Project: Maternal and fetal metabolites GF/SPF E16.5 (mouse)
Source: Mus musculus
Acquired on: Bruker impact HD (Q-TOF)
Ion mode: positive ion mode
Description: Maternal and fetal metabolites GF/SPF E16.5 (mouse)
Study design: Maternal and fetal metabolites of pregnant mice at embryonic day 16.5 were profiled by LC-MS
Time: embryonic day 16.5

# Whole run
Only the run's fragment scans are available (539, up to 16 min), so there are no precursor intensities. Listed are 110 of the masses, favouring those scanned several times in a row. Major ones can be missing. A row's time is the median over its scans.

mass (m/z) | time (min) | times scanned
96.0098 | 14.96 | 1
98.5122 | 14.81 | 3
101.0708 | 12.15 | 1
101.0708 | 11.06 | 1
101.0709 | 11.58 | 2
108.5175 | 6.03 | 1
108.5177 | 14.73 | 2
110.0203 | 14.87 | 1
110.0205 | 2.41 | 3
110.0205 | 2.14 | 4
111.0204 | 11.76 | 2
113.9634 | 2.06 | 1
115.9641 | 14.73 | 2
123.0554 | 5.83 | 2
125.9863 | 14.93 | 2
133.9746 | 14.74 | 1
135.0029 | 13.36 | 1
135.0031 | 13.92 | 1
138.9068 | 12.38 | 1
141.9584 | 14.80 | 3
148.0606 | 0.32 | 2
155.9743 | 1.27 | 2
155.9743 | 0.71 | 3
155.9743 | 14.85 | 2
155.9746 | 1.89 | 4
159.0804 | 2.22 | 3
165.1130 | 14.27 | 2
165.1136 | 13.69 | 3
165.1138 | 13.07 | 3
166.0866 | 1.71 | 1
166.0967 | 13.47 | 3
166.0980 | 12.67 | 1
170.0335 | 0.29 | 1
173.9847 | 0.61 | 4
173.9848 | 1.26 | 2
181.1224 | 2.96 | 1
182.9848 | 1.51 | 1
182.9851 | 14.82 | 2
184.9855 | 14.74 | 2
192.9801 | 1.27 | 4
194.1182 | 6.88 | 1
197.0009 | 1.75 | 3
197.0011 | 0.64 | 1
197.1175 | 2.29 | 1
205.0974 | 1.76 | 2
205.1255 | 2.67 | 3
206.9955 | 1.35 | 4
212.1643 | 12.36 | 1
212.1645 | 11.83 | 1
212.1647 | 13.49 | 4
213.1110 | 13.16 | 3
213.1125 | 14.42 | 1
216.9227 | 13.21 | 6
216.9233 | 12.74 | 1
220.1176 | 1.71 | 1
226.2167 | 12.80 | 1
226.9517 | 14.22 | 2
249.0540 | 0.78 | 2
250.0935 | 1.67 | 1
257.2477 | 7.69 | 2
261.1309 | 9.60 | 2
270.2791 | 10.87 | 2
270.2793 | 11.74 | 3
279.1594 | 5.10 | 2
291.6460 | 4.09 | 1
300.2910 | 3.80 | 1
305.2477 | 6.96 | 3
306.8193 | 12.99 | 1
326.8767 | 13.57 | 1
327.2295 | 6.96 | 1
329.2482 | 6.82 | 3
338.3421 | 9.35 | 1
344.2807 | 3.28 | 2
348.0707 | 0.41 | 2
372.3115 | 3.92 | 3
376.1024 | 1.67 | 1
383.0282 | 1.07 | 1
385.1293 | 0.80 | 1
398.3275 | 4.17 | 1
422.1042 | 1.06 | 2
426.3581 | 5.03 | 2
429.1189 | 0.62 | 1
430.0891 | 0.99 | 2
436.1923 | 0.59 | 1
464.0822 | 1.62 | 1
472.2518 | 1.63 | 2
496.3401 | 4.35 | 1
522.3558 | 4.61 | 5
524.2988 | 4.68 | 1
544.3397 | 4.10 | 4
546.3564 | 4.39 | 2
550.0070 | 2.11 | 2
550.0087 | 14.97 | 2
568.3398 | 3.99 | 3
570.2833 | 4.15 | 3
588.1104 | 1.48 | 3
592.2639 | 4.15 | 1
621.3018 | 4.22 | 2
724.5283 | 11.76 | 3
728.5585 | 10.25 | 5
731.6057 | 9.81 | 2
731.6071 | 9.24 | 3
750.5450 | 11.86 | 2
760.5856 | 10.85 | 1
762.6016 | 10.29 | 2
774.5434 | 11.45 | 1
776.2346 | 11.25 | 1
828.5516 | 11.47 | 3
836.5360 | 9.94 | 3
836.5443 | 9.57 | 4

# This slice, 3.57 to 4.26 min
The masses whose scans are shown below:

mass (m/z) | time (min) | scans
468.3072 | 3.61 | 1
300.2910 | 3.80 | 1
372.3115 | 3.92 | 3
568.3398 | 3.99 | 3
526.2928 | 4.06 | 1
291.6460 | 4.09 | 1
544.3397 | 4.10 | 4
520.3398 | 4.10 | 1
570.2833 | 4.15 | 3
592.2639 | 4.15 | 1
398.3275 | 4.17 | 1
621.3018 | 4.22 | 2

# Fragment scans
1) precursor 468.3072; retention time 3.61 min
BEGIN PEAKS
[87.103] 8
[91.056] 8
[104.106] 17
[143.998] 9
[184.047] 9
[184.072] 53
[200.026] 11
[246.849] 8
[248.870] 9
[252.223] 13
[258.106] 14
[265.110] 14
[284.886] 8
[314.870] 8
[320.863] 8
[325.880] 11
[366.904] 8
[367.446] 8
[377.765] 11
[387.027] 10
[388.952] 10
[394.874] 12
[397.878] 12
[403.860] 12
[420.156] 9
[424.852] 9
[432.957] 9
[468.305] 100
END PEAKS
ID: [M+H]+ of LPC 14:0, C22H46NO7P (rule-based lipid annotation). Branching and the place of the chain on the backbone are not determined.
Peak formulas, by exact mass:
  104.106 = C5H14NO+
  184.072 = C5H15NO4P+
  468.305 = C22H47NO7P+ precursor

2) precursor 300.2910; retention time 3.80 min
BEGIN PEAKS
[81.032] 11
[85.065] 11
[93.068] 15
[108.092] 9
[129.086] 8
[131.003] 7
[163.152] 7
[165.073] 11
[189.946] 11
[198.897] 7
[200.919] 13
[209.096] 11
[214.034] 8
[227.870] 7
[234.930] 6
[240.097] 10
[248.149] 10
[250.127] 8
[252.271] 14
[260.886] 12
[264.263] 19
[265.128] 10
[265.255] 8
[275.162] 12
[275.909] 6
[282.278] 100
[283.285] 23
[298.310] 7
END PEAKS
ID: Ion C18H38NO2+, likely [M+H]+ of C18H37NO2; structure open.

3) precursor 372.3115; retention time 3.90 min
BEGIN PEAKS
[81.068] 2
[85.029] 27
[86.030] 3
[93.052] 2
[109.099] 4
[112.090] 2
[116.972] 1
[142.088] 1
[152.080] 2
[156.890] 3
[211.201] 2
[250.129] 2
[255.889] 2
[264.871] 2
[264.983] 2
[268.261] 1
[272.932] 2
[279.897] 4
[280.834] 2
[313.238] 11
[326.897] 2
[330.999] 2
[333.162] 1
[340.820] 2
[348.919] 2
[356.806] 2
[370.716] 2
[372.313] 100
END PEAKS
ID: The ion is C21H42NO4+. (p = 0.99). Likely class: Fatty Acyls.
Peak formulas, by exact mass:
  85.029 = C4H5O2+
  268.261 = C17H34NO+
  313.238 = C18H33O4+
  372.313 = C21H42NO4+ precursor

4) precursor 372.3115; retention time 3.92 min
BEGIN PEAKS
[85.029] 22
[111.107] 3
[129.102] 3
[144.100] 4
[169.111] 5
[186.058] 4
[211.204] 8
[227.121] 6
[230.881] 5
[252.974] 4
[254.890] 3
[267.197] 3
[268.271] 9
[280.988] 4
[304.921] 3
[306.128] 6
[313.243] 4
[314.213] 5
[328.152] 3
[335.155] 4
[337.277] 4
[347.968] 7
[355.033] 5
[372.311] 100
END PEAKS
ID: Ion formula probably C21H42NO4+.

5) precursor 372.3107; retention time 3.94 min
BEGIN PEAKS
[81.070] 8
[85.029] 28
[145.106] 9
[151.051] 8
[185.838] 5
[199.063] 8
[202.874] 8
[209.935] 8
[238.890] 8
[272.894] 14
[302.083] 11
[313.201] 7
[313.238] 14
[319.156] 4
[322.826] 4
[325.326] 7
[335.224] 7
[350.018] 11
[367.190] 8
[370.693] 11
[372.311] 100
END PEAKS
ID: Ion formula probably C21H42NO4+.

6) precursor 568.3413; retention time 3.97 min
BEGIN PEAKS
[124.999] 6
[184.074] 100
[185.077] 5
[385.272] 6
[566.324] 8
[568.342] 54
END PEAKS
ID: The ion is C30H51NO7P+. (p = 0.99). Likely class: Glycerophospholipids.
Peak formulas, by exact mass:
  124.999 = C2H6O4P+
  568.342 = C30H51NO7P+ precursor

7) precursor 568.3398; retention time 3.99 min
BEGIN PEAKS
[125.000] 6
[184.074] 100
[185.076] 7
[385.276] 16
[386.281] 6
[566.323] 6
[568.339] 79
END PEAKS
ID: The ion is C30H51NO7P+. (p = 0.99). Likely class: Glycerophospholipids.
Peak formulas, by exact mass:
  125.000 = C2H6O4P+
  184.074 = C5H15NO4P+
  568.339 = C30H51NO7P+ precursor

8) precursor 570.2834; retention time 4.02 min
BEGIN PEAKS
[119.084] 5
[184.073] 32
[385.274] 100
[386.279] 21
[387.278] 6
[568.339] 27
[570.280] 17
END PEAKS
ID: Ion C28H45NO9P+, likely [M+H]+ of C28H44NO9P; structure open. (p = 0.78). Likely class: Glycerophospholipids.
Peak formulas, by exact mass:
  184.073 = C5H15NO4P+
  385.274 = C25H37O3+
  570.280 = C28H45NO9P+ precursor

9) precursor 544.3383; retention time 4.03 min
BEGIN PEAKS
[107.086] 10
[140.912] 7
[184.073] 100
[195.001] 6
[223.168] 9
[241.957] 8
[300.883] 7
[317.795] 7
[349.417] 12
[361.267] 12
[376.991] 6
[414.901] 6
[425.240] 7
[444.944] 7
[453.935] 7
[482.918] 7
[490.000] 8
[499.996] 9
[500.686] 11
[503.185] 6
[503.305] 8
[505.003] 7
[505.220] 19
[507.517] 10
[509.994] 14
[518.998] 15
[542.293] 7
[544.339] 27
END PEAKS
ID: Ion C28H51NO7P+, likely [M+H]+ of C28H50NO7P; structure open. (p = 0.77). Likely class: Glycerophospholipids.
Peak formulas, by exact mass:
  107.086 = C8H11+
  184.073 = C5H15NO4P+
  223.168 = C14H23O2+
  544.339 = C28H51NO7P+ precursor

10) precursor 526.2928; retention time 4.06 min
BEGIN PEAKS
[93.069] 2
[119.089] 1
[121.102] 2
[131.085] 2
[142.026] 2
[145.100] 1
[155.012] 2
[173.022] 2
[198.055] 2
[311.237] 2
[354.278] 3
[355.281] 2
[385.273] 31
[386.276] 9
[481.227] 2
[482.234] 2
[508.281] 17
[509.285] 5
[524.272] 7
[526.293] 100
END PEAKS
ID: lysophosphatidylethanolamine; LPE 22:6; C27H44NO7P; [M+H]+.
Peak formulas, by exact mass:
  93.069 = C7H9+
  121.102 = C9H13+
  131.085 = C10H11+
  142.026 = C2H9NO4P+
  145.100 = C11H13+
  198.055 = C12H8NO2+
  311.237 = C22H31O+
  355.281 = C21H39O4+
  385.273 = C25H37O3+
  508.281 = C27H43NO6P+
  526.293 = C27H45NO7P+ precursor

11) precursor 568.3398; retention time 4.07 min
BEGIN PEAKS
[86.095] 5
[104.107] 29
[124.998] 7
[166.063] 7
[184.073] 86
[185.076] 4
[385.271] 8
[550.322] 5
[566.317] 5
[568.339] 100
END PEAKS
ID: Lipid: LPC 22:6 (C30H50NO7P, [M+H]+). The chain is known only by its carbons and double bonds.
Peak formulas, by exact mass:
  86.095 = C5H12N+
  104.107 = C5H14NO+
  166.063 = C5H13NO3P+
  184.073 = C5H15NO4P+
  568.339 = C30H51NO7P+ precursor

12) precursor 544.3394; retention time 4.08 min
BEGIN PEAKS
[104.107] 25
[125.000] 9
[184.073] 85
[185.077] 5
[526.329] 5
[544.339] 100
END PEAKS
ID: LPC 20:4, C28H50NO7P, [M+H]+; lysophosphatidylcholine by its class-specific fragments.
Peak formulas, by exact mass:
  104.107 = C5H14NO+
  125.000 = C2H6O4P+
  184.073 = C5H15NO4P+
  526.329 = C28H49NO6P+
  544.339 = C28H51NO7P+ precursor

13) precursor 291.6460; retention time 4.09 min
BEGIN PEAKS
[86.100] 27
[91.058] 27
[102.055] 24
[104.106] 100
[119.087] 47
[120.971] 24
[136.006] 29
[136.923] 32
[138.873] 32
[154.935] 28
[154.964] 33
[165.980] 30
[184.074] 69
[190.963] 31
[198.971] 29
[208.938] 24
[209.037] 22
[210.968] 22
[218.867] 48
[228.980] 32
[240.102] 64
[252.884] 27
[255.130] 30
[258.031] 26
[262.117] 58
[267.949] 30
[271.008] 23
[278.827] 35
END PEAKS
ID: No annotation.

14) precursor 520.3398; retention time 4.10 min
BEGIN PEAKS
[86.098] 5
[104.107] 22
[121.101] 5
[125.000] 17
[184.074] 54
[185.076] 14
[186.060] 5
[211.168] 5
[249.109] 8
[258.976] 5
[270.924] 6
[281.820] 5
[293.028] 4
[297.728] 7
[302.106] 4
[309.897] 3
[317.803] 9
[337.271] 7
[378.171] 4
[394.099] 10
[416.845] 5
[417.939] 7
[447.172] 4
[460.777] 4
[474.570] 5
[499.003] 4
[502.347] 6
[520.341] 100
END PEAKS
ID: Fragments are those of a lysophosphatidylcholine. Mass fits LPC 18:2, C26H50NO7P, as [M+H]+.
Peak formulas, by exact mass:
  104.107 = C5H14NO+
  121.101 = C9H13+
  125.000 = C2H6O4P+
  211.168 = C13H23O2+
  337.271 = C21H37O3+
  520.341 = C26H51NO7P+ precursor

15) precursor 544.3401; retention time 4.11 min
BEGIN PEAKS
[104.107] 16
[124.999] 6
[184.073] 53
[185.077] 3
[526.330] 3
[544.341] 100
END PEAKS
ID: lysophosphatidylcholine; LPC 20:4; C28H50NO7P; [M+H]+. The chain is known only by its carbons and double bonds.
Peak formulas, by exact mass:
  104.107 = C5H14NO+
  124.999 = C2H6O4P+
  184.073 = C5H15NO4P+
  526.330 = C28H49NO6P+
  544.341 = C28H51NO7P+ precursor

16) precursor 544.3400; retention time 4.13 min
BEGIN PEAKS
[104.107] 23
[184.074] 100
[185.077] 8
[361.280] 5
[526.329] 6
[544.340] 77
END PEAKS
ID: Fragments are those of a lysophosphatidylcholine. Mass fits LPC 20:4, C28H50NO7P, as [M+H]+. The chain is known only by its carbons and double bonds.
Peak formulas, by exact mass:
  104.107 = C5H14NO+
  526.329 = C28H49NO6P+
  544.340 = C28H51NO7P+ precursor

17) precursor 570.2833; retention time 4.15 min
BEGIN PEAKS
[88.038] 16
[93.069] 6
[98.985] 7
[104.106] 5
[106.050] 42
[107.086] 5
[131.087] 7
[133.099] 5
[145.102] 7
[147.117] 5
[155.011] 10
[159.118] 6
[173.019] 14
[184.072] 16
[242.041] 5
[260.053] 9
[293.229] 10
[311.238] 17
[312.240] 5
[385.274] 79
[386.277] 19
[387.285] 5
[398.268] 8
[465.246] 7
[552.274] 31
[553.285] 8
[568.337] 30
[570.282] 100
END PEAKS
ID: Probably LPS 22:6, C28H44NO9P, as [M+H]+. (p = 0.89).
Peak formulas, by exact mass:
  88.038 = C3H6NO2+
  93.069 = C7H9+
  98.985 = H4O4P+
  104.106 = C5H14NO+
  106.050 = C3H8NO3+
  147.117 = C11H15+
  155.011 = C3H8O5P+
  184.072 = C5H15NO4P+
  242.041 = C6H13NO7P+
  293.229 = C15H33O5+
  311.238 = C22H31O+
  385.274 = C25H37O3+
  552.274 = C28H43NO8P+
  570.282 = C28H45NO9P+ precursor

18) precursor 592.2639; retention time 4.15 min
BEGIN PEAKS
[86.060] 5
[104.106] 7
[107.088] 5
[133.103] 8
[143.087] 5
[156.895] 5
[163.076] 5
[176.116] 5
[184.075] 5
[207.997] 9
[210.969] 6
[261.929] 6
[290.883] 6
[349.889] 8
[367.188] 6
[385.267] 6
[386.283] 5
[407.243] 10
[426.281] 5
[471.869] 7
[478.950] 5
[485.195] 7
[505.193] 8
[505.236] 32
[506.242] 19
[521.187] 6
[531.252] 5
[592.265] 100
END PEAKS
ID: Comes out with scan 17, and together they fit one molecule, C28H44NO9P, as [M+H]+ there and [M+Na]+ here. A weak lead: LPS 22:6, C28H44NO9P, [M+Na]+. Another ion of the same compound would help confirm this. (p = 0.61).
Peak formulas, by exact mass:
  86.060 = C4H8NO+
  104.106 = C5H14NO+
  163.076 = C10H11O2+
  184.075 = C12H10NO+
  207.997 = C3H8NNaO6P+
  505.193 = C24H35NaO8P+
  521.187 = C24H35NaO9P+
  592.265 = C28H44NNaO9P+ precursor

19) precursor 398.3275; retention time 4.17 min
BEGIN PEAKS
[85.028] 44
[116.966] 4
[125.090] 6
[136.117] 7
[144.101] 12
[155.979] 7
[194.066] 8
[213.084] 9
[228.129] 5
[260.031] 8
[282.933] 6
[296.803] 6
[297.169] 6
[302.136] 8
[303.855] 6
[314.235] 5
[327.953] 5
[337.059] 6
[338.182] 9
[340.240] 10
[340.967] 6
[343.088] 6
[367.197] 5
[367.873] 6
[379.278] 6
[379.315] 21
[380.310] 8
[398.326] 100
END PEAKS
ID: Ion formula probably C23H44NO4+.

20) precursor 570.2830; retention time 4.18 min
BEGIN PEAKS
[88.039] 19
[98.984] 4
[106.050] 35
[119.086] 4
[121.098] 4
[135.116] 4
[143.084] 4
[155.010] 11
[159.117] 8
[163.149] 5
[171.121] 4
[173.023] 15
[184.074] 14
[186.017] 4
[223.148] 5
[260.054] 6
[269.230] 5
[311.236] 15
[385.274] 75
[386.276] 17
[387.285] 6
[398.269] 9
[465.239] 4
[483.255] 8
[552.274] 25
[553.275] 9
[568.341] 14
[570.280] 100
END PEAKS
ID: Probably LPS 22:6, C28H44NO9P, as [M+H]+. (p = 0.88).
Peak formulas, by exact mass:
  88.039 = C3H6NO2+
  98.984 = H4O4P+
  106.050 = C3H8NO3+
  119.086 = C9H11+
  135.116 = C10H15+
  155.010 = C3H8O5P+
  159.117 = C12H15+
  163.149 = C12H19+
  223.148 = C17H19+
  260.054 = C13H10NO5+
  311.236 = C22H31O+
  385.274 = C25H37O3+
  387.285 = C25H39O3+
  398.269 = C25H36NO3+
  465.239 = C25H38O6P+
  552.274 = C28H43NO8P+
  570.280 = C28H45NO9P+ precursor

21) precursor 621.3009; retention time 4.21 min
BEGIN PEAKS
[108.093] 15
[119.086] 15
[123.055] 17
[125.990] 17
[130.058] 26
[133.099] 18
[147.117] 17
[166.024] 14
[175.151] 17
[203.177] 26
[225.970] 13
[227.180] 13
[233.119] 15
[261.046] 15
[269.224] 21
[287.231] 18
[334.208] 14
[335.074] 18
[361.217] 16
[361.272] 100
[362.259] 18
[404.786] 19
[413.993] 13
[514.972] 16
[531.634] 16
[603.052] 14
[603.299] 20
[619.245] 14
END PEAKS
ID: A weak lead: LPI 20:4, C29H49O12P, [M+H]+.

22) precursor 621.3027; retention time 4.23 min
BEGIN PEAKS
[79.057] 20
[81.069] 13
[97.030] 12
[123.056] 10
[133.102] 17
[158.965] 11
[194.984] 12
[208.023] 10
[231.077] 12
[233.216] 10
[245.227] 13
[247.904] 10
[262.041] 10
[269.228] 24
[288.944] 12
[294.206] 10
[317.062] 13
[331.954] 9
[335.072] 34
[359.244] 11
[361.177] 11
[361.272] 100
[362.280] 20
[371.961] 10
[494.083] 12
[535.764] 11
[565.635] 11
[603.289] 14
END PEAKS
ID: A weak lead: LPI 20:4, C29H49O12P, [M+H]+. (p = 0.58).
Peak formulas, by exact mass:
  81.069 = C6H9+
  133.102 = C10H13+
  231.077 = C10H16O4P+
  245.227 = C18H29+
  269.228 = C20H29+
  317.062 = C9H18O10P+
  335.072 = C9H20O11P+
  361.177 = C17H30O6P+
  361.272 = C23H37O3+
  362.280 = C23H38O3+•
  603.289 = C29H48O11P+

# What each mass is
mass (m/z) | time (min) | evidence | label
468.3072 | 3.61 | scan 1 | LPC 14:0, C22H46NO7P [M+H]+
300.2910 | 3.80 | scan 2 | probably C18H37NO2 [M+H]+
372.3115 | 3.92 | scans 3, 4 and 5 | C21H42NO4+
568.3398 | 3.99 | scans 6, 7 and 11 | LPC 22:6, C30H50NO7P [M+H]+
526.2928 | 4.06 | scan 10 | LPE 22:6, C27H44NO7P [M+H]+
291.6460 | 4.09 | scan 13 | unlabelled
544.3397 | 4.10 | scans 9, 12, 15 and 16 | LPC 20:4, C28H50NO7P [M+H]+
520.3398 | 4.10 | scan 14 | LPC 18:2, C26H50NO7P [M+H]+
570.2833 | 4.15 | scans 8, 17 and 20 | likely LPS 22:6, C28H44NO9P [M+H]+
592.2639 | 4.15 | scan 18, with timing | probably [M+Na]+ of the molecule that gives 570.2833 (likely LPS 22:6)
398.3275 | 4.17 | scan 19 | tentatively C23H44NO4+
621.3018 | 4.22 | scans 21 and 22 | tentatively LPI 20:4, C29H49O12P [M+H]+

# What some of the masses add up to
- At 4.15 min, 2 masses probably come from one molecule, likely LPS 22:6 (C28H44NO9P): 570.2833 [M+H]+ and 592.2639 [M+Na]+.